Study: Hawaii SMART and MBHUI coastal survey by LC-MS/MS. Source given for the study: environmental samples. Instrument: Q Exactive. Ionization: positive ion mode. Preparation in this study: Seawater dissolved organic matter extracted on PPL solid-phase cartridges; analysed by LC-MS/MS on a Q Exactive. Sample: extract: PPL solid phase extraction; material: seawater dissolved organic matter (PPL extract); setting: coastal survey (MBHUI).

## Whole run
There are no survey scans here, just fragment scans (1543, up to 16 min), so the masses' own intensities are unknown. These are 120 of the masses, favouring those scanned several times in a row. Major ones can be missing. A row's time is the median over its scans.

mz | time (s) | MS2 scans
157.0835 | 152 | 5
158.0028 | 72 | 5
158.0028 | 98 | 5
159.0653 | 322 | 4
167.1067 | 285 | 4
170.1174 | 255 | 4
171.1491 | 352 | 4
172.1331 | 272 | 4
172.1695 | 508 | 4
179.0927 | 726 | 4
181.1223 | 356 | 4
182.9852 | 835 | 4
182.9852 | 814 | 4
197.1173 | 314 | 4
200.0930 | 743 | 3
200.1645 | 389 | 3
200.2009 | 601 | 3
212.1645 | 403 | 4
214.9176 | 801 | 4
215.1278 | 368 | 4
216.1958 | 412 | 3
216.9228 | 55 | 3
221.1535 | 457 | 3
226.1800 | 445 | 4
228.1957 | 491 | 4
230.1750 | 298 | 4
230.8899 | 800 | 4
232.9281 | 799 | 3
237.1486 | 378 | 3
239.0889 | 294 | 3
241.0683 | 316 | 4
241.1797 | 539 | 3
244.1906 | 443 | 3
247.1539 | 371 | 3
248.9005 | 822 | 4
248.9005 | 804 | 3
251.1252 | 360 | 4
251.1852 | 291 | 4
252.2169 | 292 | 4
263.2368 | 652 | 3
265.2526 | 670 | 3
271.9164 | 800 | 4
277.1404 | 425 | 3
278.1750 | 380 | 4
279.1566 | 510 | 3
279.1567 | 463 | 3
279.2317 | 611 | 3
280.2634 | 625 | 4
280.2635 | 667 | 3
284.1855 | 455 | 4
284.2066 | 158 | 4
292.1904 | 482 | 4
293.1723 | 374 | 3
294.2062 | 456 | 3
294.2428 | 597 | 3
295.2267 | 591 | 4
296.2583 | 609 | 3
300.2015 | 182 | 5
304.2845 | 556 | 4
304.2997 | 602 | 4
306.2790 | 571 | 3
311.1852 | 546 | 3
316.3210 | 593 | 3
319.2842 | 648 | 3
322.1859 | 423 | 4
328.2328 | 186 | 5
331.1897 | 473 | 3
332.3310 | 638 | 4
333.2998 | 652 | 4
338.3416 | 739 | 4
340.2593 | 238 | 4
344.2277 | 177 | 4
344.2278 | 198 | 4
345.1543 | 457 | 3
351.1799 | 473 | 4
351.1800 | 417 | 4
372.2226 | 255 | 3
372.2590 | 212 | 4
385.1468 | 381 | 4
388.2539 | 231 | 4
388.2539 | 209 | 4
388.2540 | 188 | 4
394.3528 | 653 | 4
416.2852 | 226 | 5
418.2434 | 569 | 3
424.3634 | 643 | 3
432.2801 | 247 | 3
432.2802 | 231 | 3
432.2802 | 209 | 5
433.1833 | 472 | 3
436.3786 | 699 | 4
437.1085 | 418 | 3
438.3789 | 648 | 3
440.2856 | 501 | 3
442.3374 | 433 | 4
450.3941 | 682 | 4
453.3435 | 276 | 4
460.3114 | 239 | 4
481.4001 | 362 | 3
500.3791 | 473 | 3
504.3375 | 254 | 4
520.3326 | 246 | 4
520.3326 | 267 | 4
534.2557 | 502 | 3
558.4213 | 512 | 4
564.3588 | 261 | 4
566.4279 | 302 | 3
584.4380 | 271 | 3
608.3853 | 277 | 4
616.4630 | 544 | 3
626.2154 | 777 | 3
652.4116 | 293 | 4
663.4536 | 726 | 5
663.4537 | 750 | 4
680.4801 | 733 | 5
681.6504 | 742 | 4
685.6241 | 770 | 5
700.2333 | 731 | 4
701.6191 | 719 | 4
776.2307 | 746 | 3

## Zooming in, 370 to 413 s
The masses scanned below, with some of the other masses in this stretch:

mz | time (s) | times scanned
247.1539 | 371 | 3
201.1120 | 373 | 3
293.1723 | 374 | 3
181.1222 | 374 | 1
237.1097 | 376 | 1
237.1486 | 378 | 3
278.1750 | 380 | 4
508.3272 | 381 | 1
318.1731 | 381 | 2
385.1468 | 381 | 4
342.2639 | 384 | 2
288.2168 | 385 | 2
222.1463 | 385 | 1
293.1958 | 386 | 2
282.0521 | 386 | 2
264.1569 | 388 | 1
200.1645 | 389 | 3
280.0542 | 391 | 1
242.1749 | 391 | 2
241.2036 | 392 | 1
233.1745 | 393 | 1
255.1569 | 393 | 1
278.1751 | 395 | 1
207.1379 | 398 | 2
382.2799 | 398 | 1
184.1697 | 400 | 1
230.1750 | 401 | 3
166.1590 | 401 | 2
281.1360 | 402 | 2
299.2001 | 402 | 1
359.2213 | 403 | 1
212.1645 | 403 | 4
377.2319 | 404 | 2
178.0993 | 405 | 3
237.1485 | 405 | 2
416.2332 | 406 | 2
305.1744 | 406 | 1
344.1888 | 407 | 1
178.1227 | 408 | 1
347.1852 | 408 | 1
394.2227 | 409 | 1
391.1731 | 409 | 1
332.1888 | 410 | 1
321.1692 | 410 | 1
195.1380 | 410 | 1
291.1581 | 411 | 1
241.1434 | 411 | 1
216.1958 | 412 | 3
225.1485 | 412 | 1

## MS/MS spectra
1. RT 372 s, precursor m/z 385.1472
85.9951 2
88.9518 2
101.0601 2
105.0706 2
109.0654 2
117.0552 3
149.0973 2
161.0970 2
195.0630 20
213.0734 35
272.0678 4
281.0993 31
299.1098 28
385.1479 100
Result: Likely CC(O)CC(=O)OC(C)CC(=O)OC(C)CC(=O)OC(C)CC(=O)O (C16H26O9, [M+Na]+).

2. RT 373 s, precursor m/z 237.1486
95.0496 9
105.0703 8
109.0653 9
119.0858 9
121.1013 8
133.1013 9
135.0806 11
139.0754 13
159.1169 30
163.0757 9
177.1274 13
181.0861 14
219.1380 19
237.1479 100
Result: Mass differences fit H2O to 219.1380, C4H8 to 181.0861, C2H4O2 to 177.1274. Low-mass fragments fit 135.0806 C9H11O+, 133.1013 C10H13+, 119.0858 C9H11+, 109.0653 C7H9O+, 105.0703 C8H9+, 95.0496 C6H7O+.

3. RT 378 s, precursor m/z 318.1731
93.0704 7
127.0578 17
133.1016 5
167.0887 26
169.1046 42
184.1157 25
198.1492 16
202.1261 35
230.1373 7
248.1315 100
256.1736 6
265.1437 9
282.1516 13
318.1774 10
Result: C15H28NO4S+; most likely C15H27NO4S as [M+H]+. No structure assigned. Confidence 0.86.
Peak assignments: 318.1774 C15H28NO4S+ (precursor); 256.1736 C14H26NOS+ loss of CH2O3; 248.1315 C11H22NO3S+ loss of C4H6O; 202.1261 C10H20NOS+; 198.1492 C11H20NO2+; 184.1157 C10H18NS+; 169.1046 C10H17S+; 167.0887 C10H15S+; 133.1016 C10H13+; 127.0578 C7H11S+; 93.0704 C7H9+

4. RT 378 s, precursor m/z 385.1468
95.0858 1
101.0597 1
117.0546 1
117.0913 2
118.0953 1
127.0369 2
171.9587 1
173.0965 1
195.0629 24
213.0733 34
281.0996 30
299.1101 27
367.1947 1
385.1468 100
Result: Likely CC(O)CC(=O)OC(C)CC(=O)OC(C)CC(=O)OC(C)CC(=O)O (C16H26O9, [M+Na]+). Confidence 0.78.
Chance of each structure for C16H26O9 [M+Na]+: CC(O)CC(=O)OC(C)CC(=O)OC(C)CC(=O)OC(C)CC(=O)O 78%; something else 22%
Peak assignments: 385.1468 C16H26NaO9+ (precursor); 281.0996 C12H18NaO6+; 213.0733 C8H14NaO5+; 195.0629 C8H12NaO4+; 127.0369 C4H8NaO3+; 117.0913 C6H13O2+

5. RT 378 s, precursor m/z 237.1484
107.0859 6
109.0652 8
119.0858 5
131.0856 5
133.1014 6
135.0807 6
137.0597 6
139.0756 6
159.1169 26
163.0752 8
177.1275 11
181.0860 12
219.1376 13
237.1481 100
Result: C14H21O3+; most likely C14H20O3 as [M+H]+. No structure assigned. Confidence 0.89.
Peak assignments: 237.1481 C14H21O3+ (precursor); 181.0860 C10H13O3+ loss of C4H8; 177.1275 C12H17O+ loss of C2H4O2; 163.0752 C10H11O2+ loss of C4H10O; 159.1169 C12H15+ loss of C2H6O3; 139.0756 C8H11O2+ loss of C6H10O; 137.0597 C8H9O2+; 135.0807 C9H11O+; 133.1014 C10H13+; 131.0856 C10H11+; 119.0858 C9H11+; 109.0652 C7H9O+; 107.0859 C8H11+

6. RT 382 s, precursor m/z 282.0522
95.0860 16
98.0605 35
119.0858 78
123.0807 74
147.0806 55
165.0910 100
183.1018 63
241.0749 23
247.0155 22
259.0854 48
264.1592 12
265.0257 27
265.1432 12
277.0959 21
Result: Mass differences fit NH3 to 265.0257, H2O + NH3 to 247.0155. Low-mass fragments fit 147.0806 C10H11O+, 123.0807 C8H11O+, 119.0858 C9H11+, 98.0605 C5H8NO+, 95.0860 C7H11+.

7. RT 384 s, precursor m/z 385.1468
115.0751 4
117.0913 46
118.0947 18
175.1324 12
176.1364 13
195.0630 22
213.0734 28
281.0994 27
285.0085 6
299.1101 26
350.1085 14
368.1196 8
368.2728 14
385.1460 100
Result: Low-mass fragments fit 117.0913 C6H13O2+.

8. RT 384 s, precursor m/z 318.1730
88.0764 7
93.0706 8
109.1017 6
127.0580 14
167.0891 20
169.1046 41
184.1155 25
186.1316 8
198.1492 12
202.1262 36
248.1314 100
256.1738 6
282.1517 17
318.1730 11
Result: C15H28NO4S+; most likely C15H27NO4S as [M+H]+. No structure assigned. Confidence 0.87.
Peak assignments: 318.1730 C15H28NO4S+ (precursor); 256.1738 C14H26NOS+ loss of CH2O3; 248.1314 C11H22NO3S+ loss of C4H6O; 202.1262 C10H20NOS+; 198.1492 C11H20NO2+; 186.1316 C10H20NS+; 184.1155 C10H18NS+; 169.1046 C10H17S+; 167.0891 C10H15S+; 127.0580 C7H11S+; 109.1017 C8H13+; 93.0706 C7H9+; 88.0764 C4H10NO+

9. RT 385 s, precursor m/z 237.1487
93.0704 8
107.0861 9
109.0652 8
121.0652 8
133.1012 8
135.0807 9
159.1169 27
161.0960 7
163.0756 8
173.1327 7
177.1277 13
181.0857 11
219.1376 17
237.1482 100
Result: C14H21O3+; most likely C14H20O3 as [M+H]+. No structure assigned. Confidence 0.89.
Peak assignments: 237.1482 C14H21O3+ (precursor); 181.0857 C10H13O3+ loss of C4H8; 177.1277 C12H17O+ loss of C2H4O2; 173.1327 C13H17+ loss of CH2O2 + H2O; 163.0756 C10H11O2+ loss of C4H10O; 161.0960 C11H13O+ loss of C3H8O2; 159.1169 C12H15+ loss of C2H6O3; 135.0807 C9H11O+; 133.1012 C10H13+; 121.0652 C8H9O+; 109.0652 C7H9O+; 107.0861 C8H11+; 93.0704 C7H9+

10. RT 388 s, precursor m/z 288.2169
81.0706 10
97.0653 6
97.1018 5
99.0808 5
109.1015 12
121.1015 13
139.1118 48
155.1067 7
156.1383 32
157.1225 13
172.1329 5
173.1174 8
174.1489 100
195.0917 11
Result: Ion formula C15H30NO4+; adduct and structure open. Confidence 0.99.
Peak assignments: 174.1489 C9H20NO2+; 173.1174 C9H17O3+; 172.1329 C9H18NO2+; 157.1225 C9H17O2+; 156.1383 C9H18NO+; 155.1067 C9H15O2+; 139.1118 C9H15O+; 109.1015 C8H13+; 99.0808 C6H11O+; 97.1018 C7H13+; 97.0653 C6H9O+; 81.0706 C6H9+

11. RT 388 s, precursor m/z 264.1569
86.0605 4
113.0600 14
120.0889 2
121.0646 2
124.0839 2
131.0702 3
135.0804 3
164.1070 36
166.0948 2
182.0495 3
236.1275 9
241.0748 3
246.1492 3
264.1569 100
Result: Ion formula C13H23NNaO3+; adduct and structure open. Another ion of the same compound would help confirm this. Confidence 0.97.
Peak assignments: 264.1569 C13H23NNaO3+ (precursor); 236.1275 C11H19NNaO3+ loss of C2H4; 164.1070 C10H14NO+; 135.0804 C9H11O+; 131.0702 C6H11O3+; 121.0646 C8H9O+; 113.0600 C6H9O2+; 86.0605 C4H8NO+

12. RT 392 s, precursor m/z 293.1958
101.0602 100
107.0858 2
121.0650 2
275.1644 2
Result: C14H29O6+; most likely C14H28O6 as [M+H]+. No structure assigned. Confidence 0.85.
Peak assignments: 101.0602 C5H9O2+

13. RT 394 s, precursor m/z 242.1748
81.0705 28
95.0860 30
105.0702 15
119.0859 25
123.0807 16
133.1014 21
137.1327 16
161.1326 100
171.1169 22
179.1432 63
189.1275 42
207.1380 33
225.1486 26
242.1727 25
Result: Ion formula C13H24NO3+; adduct and structure open. Confidence 0.99.
Peak assignments: 225.1486 C13H21O3+ loss of NH3; 207.1380 C13H19O2+ loss of H2O + NH3; 189.1275 C13H17O+ loss of 2 H2O + NH3; 179.1432 C12H19O+ loss of CH5NO2; 171.1169 C13H15+; 161.1326 C12H17+; 137.1327 C10H17+; 133.1014 C10H13+; 123.0807 C8H11O+; 119.0859 C9H11+; 105.0702 C8H9+; 95.0860 C7H11+; 81.0705 C6H9+

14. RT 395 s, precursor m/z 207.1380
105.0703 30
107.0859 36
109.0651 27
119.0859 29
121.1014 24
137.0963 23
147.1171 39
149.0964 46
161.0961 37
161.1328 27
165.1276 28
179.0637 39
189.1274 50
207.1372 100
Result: Candidate ion formulas, none certain: C13H19O2+, score 0.92. If C13H19O2+: fragments: 189.1274 C13H17O+, 165.1276 C11H17O+, 161.1328 C12H17+, 161.0961 C11H13O+, 149.0964 C10H13O+, 147.1171 C11H15+, 137.0963 C9H13O+, 119.0859 C9H11+, 109.0651 C7H9O+, 107.0859 C8H11+, 105.0703 C8H9+. Mass differences fit H2O to 189.1274, C2H2O to 165.1276, C2H6O to 161.0961, C2H4O2 to 147.1171.

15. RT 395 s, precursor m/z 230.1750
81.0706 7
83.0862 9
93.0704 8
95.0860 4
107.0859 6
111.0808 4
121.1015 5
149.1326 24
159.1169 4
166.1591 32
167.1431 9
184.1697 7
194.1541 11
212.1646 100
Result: C12H24NO3+; most likely C12H23NO3 as [M+H]+. No structure assigned. Confidence 0.98. Likely class: Fatty Acyls.
Chance of each structure for C12H23NO3 [M+H]+: 12-amino-12-oxododecanoic acid, NC(=O)CCCCCCCCCCC(=O)O (in silico) 21%; something else 79%
Peak assignments: 212.1646 C12H22NO2+ loss of H2O; 194.1541 C12H20NO+ loss of 2 H2O; 184.1697 C11H22NO+ loss of CH2O2; 167.1431 C11H19O+ loss of CH5NO2; 166.1591 C11H20N+ loss of CH2O2 + H2O; 149.1326 C11H17+; 107.0859 C8H11+; 95.0860 C7H11+; 93.0704 C7H9+; 83.0862 C6H11+; 81.0706 C6H9+

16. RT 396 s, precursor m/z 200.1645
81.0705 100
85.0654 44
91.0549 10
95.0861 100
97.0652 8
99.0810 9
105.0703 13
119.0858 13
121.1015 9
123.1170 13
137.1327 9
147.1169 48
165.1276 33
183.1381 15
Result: Ion formula C11H22NO2+; adduct and structure open. Confidence 0.96.
Peak assignments: 183.1381 C11H19O2+ loss of NH3; 165.1276 C11H17O+ loss of H2O + NH3; 147.1169 C11H15+ loss of 2 H2O + NH3; 137.1327 C10H17+ loss of CH5NO2; 123.1170 C9H15+ loss of C2H7NO2; 119.0858 C9H11+; 105.0703 C8H9+; 99.0810 C6H11O+; 97.0652 C6H9O+; 95.0861 C7H11+; 91.0549 C7H7+; 85.0654 C5H9O+; 81.0705 C6H9+

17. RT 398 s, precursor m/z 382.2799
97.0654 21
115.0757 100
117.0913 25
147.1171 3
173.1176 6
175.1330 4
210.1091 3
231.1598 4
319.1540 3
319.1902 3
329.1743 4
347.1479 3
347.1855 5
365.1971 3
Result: C18H40NO7+; most likely C18H36O7 as [M+NH4]+. No structure assigned. Confidence 0.96.
Chance of each structure for C18H36O7 [M+NH4]+: CC(O)COC(C)COC(C)COC(C)COC(C)COCC1CO1 (in silico) 7%; CC(O)COC(C)COCC(C)OCC(C)OCC1COC(C)(C)O1 4%; CC(=O)COCC(C)OCC(C)OCC(C)OCC(C)OCC(C)O (in silico) 3%; something else 86%
Peak assignments: 175.1330 C9H19O3+; 173.1176 C9H17O3+; 117.0913 C6H13O2+; 115.0757 C6H11O2+; 97.0654 C6H9O+

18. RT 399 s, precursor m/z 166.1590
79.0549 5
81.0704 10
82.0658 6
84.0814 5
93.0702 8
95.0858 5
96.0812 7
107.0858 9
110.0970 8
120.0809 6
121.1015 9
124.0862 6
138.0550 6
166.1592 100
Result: Ion formula C11H20N+; adduct and structure open. Possibly formed in the source. Confidence 0.98.
Peak assignments: 166.1592 C11H20N+ (precursor); 110.0970 C7H12N+ loss of C4H8; 107.0858 C8H11+ loss of C3H9N; 96.0812 C6H10N+ loss of C5H10; 95.0858 C7H11+ loss of C4H9N; 93.0702 C7H9+ loss of C4H11N; 84.0814 C5H10N+ loss of C6H10; 82.0658 C5H8N+ loss of C6H12; 81.0704 C6H9+ loss of C5H11N; 79.0549 C6H7+ loss of C5H13N

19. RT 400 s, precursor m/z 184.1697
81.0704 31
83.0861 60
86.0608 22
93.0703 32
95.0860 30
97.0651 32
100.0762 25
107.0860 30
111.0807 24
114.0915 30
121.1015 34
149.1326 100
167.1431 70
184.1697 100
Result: Ion formula C11H22NO+; adduct and structure open. Confidence 1.00.
Chance of each structure for C11H23NO2 [M+H-H2O]+: 3-hydroxyundecanamide, CCCCCCCCC(O)CC(N)=O 5%; something else 95%
Peak assignments: 184.1697 C11H22NO+ (precursor); 167.1431 C11H19O+ loss of NH3; 149.1326 C11H17+ loss of H2O + NH3; 114.0915 C6H12NO+ loss of C5H10; 111.0807 C7H11O+ loss of C4H11N; 107.0860 C8H11+; 100.0762 C5H10NO+ loss of C6H12; 97.0651 C6H9O+ loss of C5H13N; 95.0860 C7H11+ loss of C4H11NO; 93.0703 C7H9+; 86.0608 C4H8NO+ loss of C7H14; 83.0861 C6H11+; 81.0704 C6H9+

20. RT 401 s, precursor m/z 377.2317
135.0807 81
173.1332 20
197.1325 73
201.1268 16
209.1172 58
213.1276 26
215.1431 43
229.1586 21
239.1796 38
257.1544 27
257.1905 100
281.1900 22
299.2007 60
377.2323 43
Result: C22H33O5+; most likely C22H32O5 as [M+H]+. No structure assigned. Confidence 0.92.
Peak assignments: 377.2323 C22H33O5+ (precursor); 281.1900 C20H25O+; 257.1905 C18H25O+; 257.1544 C17H21O2+; 239.1796 C18H23+; 229.1586 C16H21O+; 215.1431 C15H19O+; 213.1276 C15H17O+; 209.1172 C12H17O3+; 197.1325 C15H17+; 173.1332 C13H17+; 135.0807 C9H11O+

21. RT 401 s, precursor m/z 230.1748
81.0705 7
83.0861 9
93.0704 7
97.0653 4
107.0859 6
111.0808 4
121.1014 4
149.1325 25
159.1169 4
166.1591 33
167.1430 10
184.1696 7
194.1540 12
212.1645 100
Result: C12H24NO3+; most likely C12H23NO3 as [M+H]+. No structure assigned. Confidence 0.98. Likely class: Fatty Acyls.
Chance of each structure for C12H23NO3 [M+H]+: 12-amino-12-oxododecanoic acid, NC(=O)CCCCCCCCCCC(=O)O (in silico) 21%; something else 79%
Peak assignments: 212.1645 C12H22NO2+ loss of H2O; 194.1540 C12H20NO+ loss of 2 H2O; 184.1696 C11H22NO+ loss of CH2O2; 167.1430 C11H19O+ loss of CH5NO2; 166.1591 C11H20N+ loss of CH2O2 + H2O; 159.1169 C12H15+; 149.1325 C11H17+; 111.0808 C7H11O+; 107.0859 C8H11+; 93.0704 C7H9+; 83.0861 C6H11+; 81.0705 C6H9+

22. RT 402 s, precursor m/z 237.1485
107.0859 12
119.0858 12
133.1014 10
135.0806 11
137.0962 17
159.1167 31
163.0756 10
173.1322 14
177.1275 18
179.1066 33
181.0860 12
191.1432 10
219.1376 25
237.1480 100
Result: C14H21O3+; most likely C14H20O3 as [M+H]+. No structure assigned. Confidence 0.85.
Chance of each structure for C14H20O3 [M+H]+: CC(=O)C=C(C)C12OOC(C=C1C)CC2(C)C 39%; CC(=O)C=C(C)C12OC1(C)C1OC1CC2(C)C 7%; CC(=O)C=CC12OC1(C)C1(CCC2(C)C)CO1 5%; something else 49%
Peak assignments: 237.1480 C14H21O3+ (precursor); 191.1432 C13H19O+ loss of CH2O2; 181.0860 C10H13O3+ loss of C4H8; 179.1066 C11H15O2+ loss of C3H6O; 177.1275 C12H17O+ loss of C2H4O2; 173.1322 C13H17+ loss of CH2O2 + H2O; 163.0756 C10H11O2+ loss of C4H10O; 159.1167 C12H15+ loss of C2H6O3; 137.0962 C9H13O+; 135.0806 C9H11O+; 133.1014 C10H13+; 119.0858 C9H11+; 107.0859 C8H11+

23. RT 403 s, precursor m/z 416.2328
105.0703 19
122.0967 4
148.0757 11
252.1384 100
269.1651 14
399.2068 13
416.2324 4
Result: C26H30N3O2+; most likely C26H29N3O2 as [M+H]+. No structure assigned. Confidence 0.93.
Chance of each structure for C26H29N3O2 [M+H]+: Molleurea A, O=C(NCCc1ccccc1)NCCc1ccccc1C(=O)NCCc1ccccc1 46%; NCCc1ccccc1C(=O)NCCc1ccccc1C(=O)NCCc1ccccc1 (in silico) 3%; NCc1ccccc1CC(=O)NCCc1ccccc1C(=O)NCCc1ccccc1 (in silico) 3%; something else 48%
Peak assignments: 416.2324 C26H30N3O2+ (precursor); 269.1651 C17H21N2O+; 252.1384 C17H18NO+; 148.0757 C9H10NO+; 122.0967 C8H12N+; 105.0703 C8H9+

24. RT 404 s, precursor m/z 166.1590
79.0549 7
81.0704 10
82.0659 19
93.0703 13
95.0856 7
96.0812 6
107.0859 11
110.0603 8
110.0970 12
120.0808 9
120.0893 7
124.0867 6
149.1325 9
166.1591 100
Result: Ion formula C11H20N+; adduct and structure open. Possibly formed in the source. Confidence 0.97.
Peak assignments: 166.1591 C11H20N+ (precursor); 149.1325 C11H17+ loss of NH3; 110.0970 C7H12N+ loss of C4H8; 107.0859 C8H11+ loss of C3H9N; 96.0812 C6H10N+ loss of C5H10; 95.0856 C7H11+ loss of C4H9N; 93.0703 C7H9+ loss of C4H11N; 82.0659 C5H8N+ loss of C6H12; 81.0704 C6H9+ loss of C5H11N; 79.0549 C6H7+ loss of C5H13N

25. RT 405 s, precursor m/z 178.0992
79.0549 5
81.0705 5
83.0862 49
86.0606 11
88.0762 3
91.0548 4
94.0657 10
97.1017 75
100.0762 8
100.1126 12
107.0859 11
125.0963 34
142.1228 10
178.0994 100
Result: [M+H]+ of C8H16ClNO; best candidate, uncertain: 8-chlorooctanamide, NC(=O)CCCCCCCCl. Confidence 0.64.
Chance of each structure for C8H16ClNO [M+H]+: 8-chlorooctanamide, NC(=O)CCCCCCCCl 64%; something else 36%
Peak assignments: 178.0994 C8H17ClNO+ (precursor); 142.1228 C8H16NO+ loss of HCl; 100.1126 C6H14N+ loss of C2H3ClO; 100.0762 C5H10NO+ loss of C3H7Cl; 97.1017 C7H13+ loss of CH4ClNO; 86.0606 C4H8NO+ loss of C4H9Cl; 83.0862 C6H11+ loss of C2H6ClNO; 81.0705 C6H9+; 79.0549 C6H7+

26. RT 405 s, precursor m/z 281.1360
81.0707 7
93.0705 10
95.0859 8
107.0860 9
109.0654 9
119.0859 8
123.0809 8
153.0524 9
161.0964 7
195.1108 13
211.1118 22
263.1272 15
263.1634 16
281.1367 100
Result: Ion formula C13H22NaO5+; adduct and structure open. Another ion of the same compound would help confirm this. Confidence 0.98.
Peak assignments: 281.1367 C13H22NaO5+ (precursor); 263.1272 C13H20NaO4+ loss of H2O; 161.0964 C11H13O+; 153.0524 C6H10NaO3+; 123.0809 C8H11O+; 119.0859 C9H11+; 109.0654 C7H9O+; 107.0860 C8H11+; 95.0859 C7H11+; 93.0705 C7H9+; 81.0707 C6H9+

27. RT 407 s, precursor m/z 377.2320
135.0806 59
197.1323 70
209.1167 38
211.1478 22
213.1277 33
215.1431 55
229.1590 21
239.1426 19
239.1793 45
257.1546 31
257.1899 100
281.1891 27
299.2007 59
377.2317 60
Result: C22H33O5+; most likely C22H32O5 as [M+H]+. No structure assigned. Confidence 0.92.
Peak assignments: 377.2317 C22H33O5+ (precursor); 257.1546 C17H21O2+; 229.1590 C16H21O+; 215.1431 C15H19O+; 213.1277 C15H17O+; 197.1323 C15H17+; 135.0806 C9H11O+

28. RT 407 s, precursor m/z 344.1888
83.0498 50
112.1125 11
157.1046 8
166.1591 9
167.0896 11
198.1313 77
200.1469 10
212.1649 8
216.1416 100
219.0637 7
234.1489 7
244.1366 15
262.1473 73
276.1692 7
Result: C17H30NO4S+; most likely C17H29NO4S as [M+H]+. No structure assigned. Confidence 0.87.
Peak assignments: 262.1473 C12H24NO3S+ loss of C5H6O; 244.1366 C12H22NO2S+; 234.1489 C14H20NO2+; 216.1416 C11H22NOS+; 212.1649 C12H22NO2+; 200.1469 C11H22NS+; 198.1313 C11H20NS+; 167.0896 C10H15S+; 166.1591 C11H20N+; 157.1046 C9H17S+; 112.1125 C7H14N+; 83.0498 C5H7O+

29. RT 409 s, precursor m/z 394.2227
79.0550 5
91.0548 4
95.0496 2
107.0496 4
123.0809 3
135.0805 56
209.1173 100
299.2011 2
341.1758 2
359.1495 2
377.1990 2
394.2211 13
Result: C21H28O6, seen as [M+NH4]+; assigned to Bisphenol A bis(2,3-dihydroxypropyl) ether, CC(C)(c1ccc(OCC(O)CO)cc1)c1ccc(OCC(O)CO)cc1. Confidence 0.91.
Chance of each structure for C21H28O6 [M+NH4]+: Bisphenol A bis(2,3-dihydroxypropyl) ether, CC(C)(c1ccc(OCC(O)CO)cc1)c1ccc(OCC(O)CO)cc1 91%; something else 9%
Peak assignments: 394.2211 C21H32NO6+ (precursor); 209.1173 C12H17O3+ from *C(C)(C)c1ccc(OCC(O)CO)cc1; 135.0805 C9H11O+; 79.0550 C6H7+

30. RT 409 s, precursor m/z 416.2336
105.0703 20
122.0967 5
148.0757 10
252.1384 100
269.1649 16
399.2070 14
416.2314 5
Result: C26H30N3O2+; most likely C26H29N3O2 as [M+H]+. No structure assigned. Confidence 0.93. Likely class: Benzene and substituted derivatives.
Chance of each structure for C26H29N3O2 [M+H]+: Molleurea A, O=C(NCCc1ccccc1)NCCc1ccccc1C(=O)NCCc1ccccc1 46%; NCCc1ccccc1C(=O)NCCc1ccccc1C(=O)NCCc1ccccc1 (in silico) 3%; NCc1ccccc1CC(=O)NCCc1ccccc1C(=O)NCCc1ccccc1 (in silico) 3%; something else 48%
Peak assignments: 416.2314 C26H30N3O2+ (precursor); 399.2070 C26H27N2O2+ loss of NH3; 269.1649 C17H21N2O+; 252.1384 C17H18NO+; 148.0757 C9H10NO+; 122.0967 C8H12N+; 105.0703 C8H9+

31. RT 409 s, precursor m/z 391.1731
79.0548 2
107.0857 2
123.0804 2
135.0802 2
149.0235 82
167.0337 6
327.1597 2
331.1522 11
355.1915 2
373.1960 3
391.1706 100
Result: Mass differences fit C2H4O2 to 331.1522. Low-mass fragments fit 149.0235 C8H5O3+.

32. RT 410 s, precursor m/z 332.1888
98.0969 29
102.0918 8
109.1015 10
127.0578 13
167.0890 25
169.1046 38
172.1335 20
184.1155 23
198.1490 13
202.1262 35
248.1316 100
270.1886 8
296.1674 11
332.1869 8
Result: C16H30NO4S+; most likely C16H29NO4S as [M+H]+. No structure assigned. Confidence 0.87.
Peak assignments: 332.1869 C16H30NO4S+ (precursor); 248.1316 C11H22NO3S+ loss of C5H8O; 202.1262 C10H20NOS+; 198.1490 C11H20NO2+; 184.1155 C10H18NS+; 172.1335 C9H18NO2+; 169.1046 C10H17S+; 167.0890 C10H15S+; 127.0578 C7H11S+; 109.1015 C8H13+; 102.0918 C5H12NO+; 98.0969 C6H12N+

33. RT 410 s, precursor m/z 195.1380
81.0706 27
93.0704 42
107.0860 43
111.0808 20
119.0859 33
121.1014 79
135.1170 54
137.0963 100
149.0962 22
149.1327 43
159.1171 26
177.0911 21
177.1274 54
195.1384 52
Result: Ion formula C12H19O2+; adduct and structure open. Confidence 1.00.
Peak assignments: 195.1384 C12H19O2+ (precursor); 177.1274 C12H17O+ loss of H2O; 159.1171 C12H15+ loss of 2 H2O; 149.1327 C11H17+ loss of CH2O2; 149.0962 C10H13O+ loss of C2H6O; 137.0963 C9H13O+ loss of C3H6O; 135.1170 C10H15+ loss of C2H4O2; 119.0859 C9H11+ loss of C3H8O2; 111.0808 C7H11O+ loss of C5H8O; 107.0860 C8H11+ loss of C4H8O2; 93.0704 C7H9+; 81.0706 C6H9+

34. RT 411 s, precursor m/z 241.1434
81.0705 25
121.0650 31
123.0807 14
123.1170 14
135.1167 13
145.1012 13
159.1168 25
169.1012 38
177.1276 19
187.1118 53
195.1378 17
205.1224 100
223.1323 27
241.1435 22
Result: C13H21O4+; most likely C13H20O4 as [M+H]+. No structure assigned. Confidence 0.79.
Peak assignments: 241.1435 C13H21O4+ (precursor); 205.1224 C13H17O2+ loss of 2 H2O; 195.1378 C12H19O2+ loss of CH2O2; 187.1118 C13H15O+ loss of 3 H2O; 177.1276 C12H17O+ loss of CH2O2 + H2O; 169.1012 C13H13+; 159.1168 C12H15+; 145.1012 C11H13+; 135.1167 C10H15+; 123.1170 C9H15+; 123.0807 C8H11O+; 121.0650 C8H9O+; 81.0705 C6H9+

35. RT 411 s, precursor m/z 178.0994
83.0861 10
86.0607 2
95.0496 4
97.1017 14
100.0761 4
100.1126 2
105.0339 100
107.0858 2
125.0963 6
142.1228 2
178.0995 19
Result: [M+H]+ of C8H16ClNO; best candidate, uncertain: 8-chlorooctanamide, NC(=O)CCCCCCCCl. Confidence 0.57.
Chance of each structure for C8H16ClNO [M+H]+: 8-chlorooctanamide, NC(=O)CCCCCCCCl 57%; something else 43%
Peak assignments: 178.0995 C8H17ClNO+ (precursor); 100.0761 C5H10NO+ loss of C3H7Cl; 97.1017 C7H13+ loss of CH4ClNO; 83.0861 C6H11+ loss of C2H6ClNO

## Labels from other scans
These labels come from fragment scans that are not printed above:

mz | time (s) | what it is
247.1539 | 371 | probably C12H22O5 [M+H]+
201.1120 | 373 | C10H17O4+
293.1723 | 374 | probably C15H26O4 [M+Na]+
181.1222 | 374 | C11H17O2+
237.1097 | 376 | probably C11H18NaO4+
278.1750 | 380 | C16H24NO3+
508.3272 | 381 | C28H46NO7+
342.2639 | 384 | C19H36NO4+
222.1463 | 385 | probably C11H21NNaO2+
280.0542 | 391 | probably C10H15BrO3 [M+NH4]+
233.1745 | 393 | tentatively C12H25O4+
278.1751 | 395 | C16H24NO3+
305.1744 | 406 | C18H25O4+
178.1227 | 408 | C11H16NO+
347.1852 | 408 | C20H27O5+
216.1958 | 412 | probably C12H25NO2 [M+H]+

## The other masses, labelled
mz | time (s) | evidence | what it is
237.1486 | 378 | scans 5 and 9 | probably C14H20O3 [M+H]+
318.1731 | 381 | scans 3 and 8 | probably C15H27NO4S [M+H]+
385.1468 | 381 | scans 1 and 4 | likely CC(O)CC(=O)OC(C)CC(=O)OC(C)CC(=O)OC(C)CC(=O)O, C16H26O9 [M+Na]+
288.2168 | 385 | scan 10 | C15H30NO4+
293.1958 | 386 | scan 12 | probably C14H28O6 [M+H]+
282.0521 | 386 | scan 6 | unassigned
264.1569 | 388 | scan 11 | probably C13H23NNaO3+
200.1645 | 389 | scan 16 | C11H22NO2+
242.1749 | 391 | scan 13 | C13H24NO3+
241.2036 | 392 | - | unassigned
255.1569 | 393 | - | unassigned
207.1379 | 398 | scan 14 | unassigned
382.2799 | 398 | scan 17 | probably C18H36O7 [M+NH4]+
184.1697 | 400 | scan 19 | C11H22NO+
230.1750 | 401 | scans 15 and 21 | probably C12H23NO3 [M+H]+
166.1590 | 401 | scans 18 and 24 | C11H20N+
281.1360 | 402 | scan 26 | probably C13H22NaO5+
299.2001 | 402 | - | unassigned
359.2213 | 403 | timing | probably [M+H-H2O]+ of the molecule that gives 377.2319 (C22H32O5)
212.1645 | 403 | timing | probably [M+H-H2O]+ of the molecule that gives 230.1750 (C12H23NO3)
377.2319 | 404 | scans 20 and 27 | probably C22H32O5 [M+H]+
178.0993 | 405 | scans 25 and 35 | tentatively 8-chlorooctanamide, C8H16ClNO [M+H]+
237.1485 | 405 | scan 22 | probably C14H20O3 [M+H]+
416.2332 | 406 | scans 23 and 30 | probably C26H29N3O2 [M+H]+
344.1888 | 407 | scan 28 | probably C17H29NO4S [M+H]+
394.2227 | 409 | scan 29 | Bisphenol A bis(2,3-dihydroxypropyl) ether, C21H28O6 [M+NH4]+, usually a lab contaminant
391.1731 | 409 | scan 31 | unassigned
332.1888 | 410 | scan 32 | probably C16H29NO4S [M+H]+
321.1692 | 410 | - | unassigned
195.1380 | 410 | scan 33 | C12H19O2+
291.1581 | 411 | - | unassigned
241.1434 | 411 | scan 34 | probably C13H20O4 [M+H]+
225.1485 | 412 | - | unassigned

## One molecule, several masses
- At 401 s, 2 masses probably come from one molecule, C12H23NO3: 230.1750 [M+H]+ and 212.1645 [M+H-H2O]+.
- At 404 s, 2 masses probably come from one molecule, C22H32O5: 377.2319 [M+H]+ and 359.2213 [M+H-H2O]+.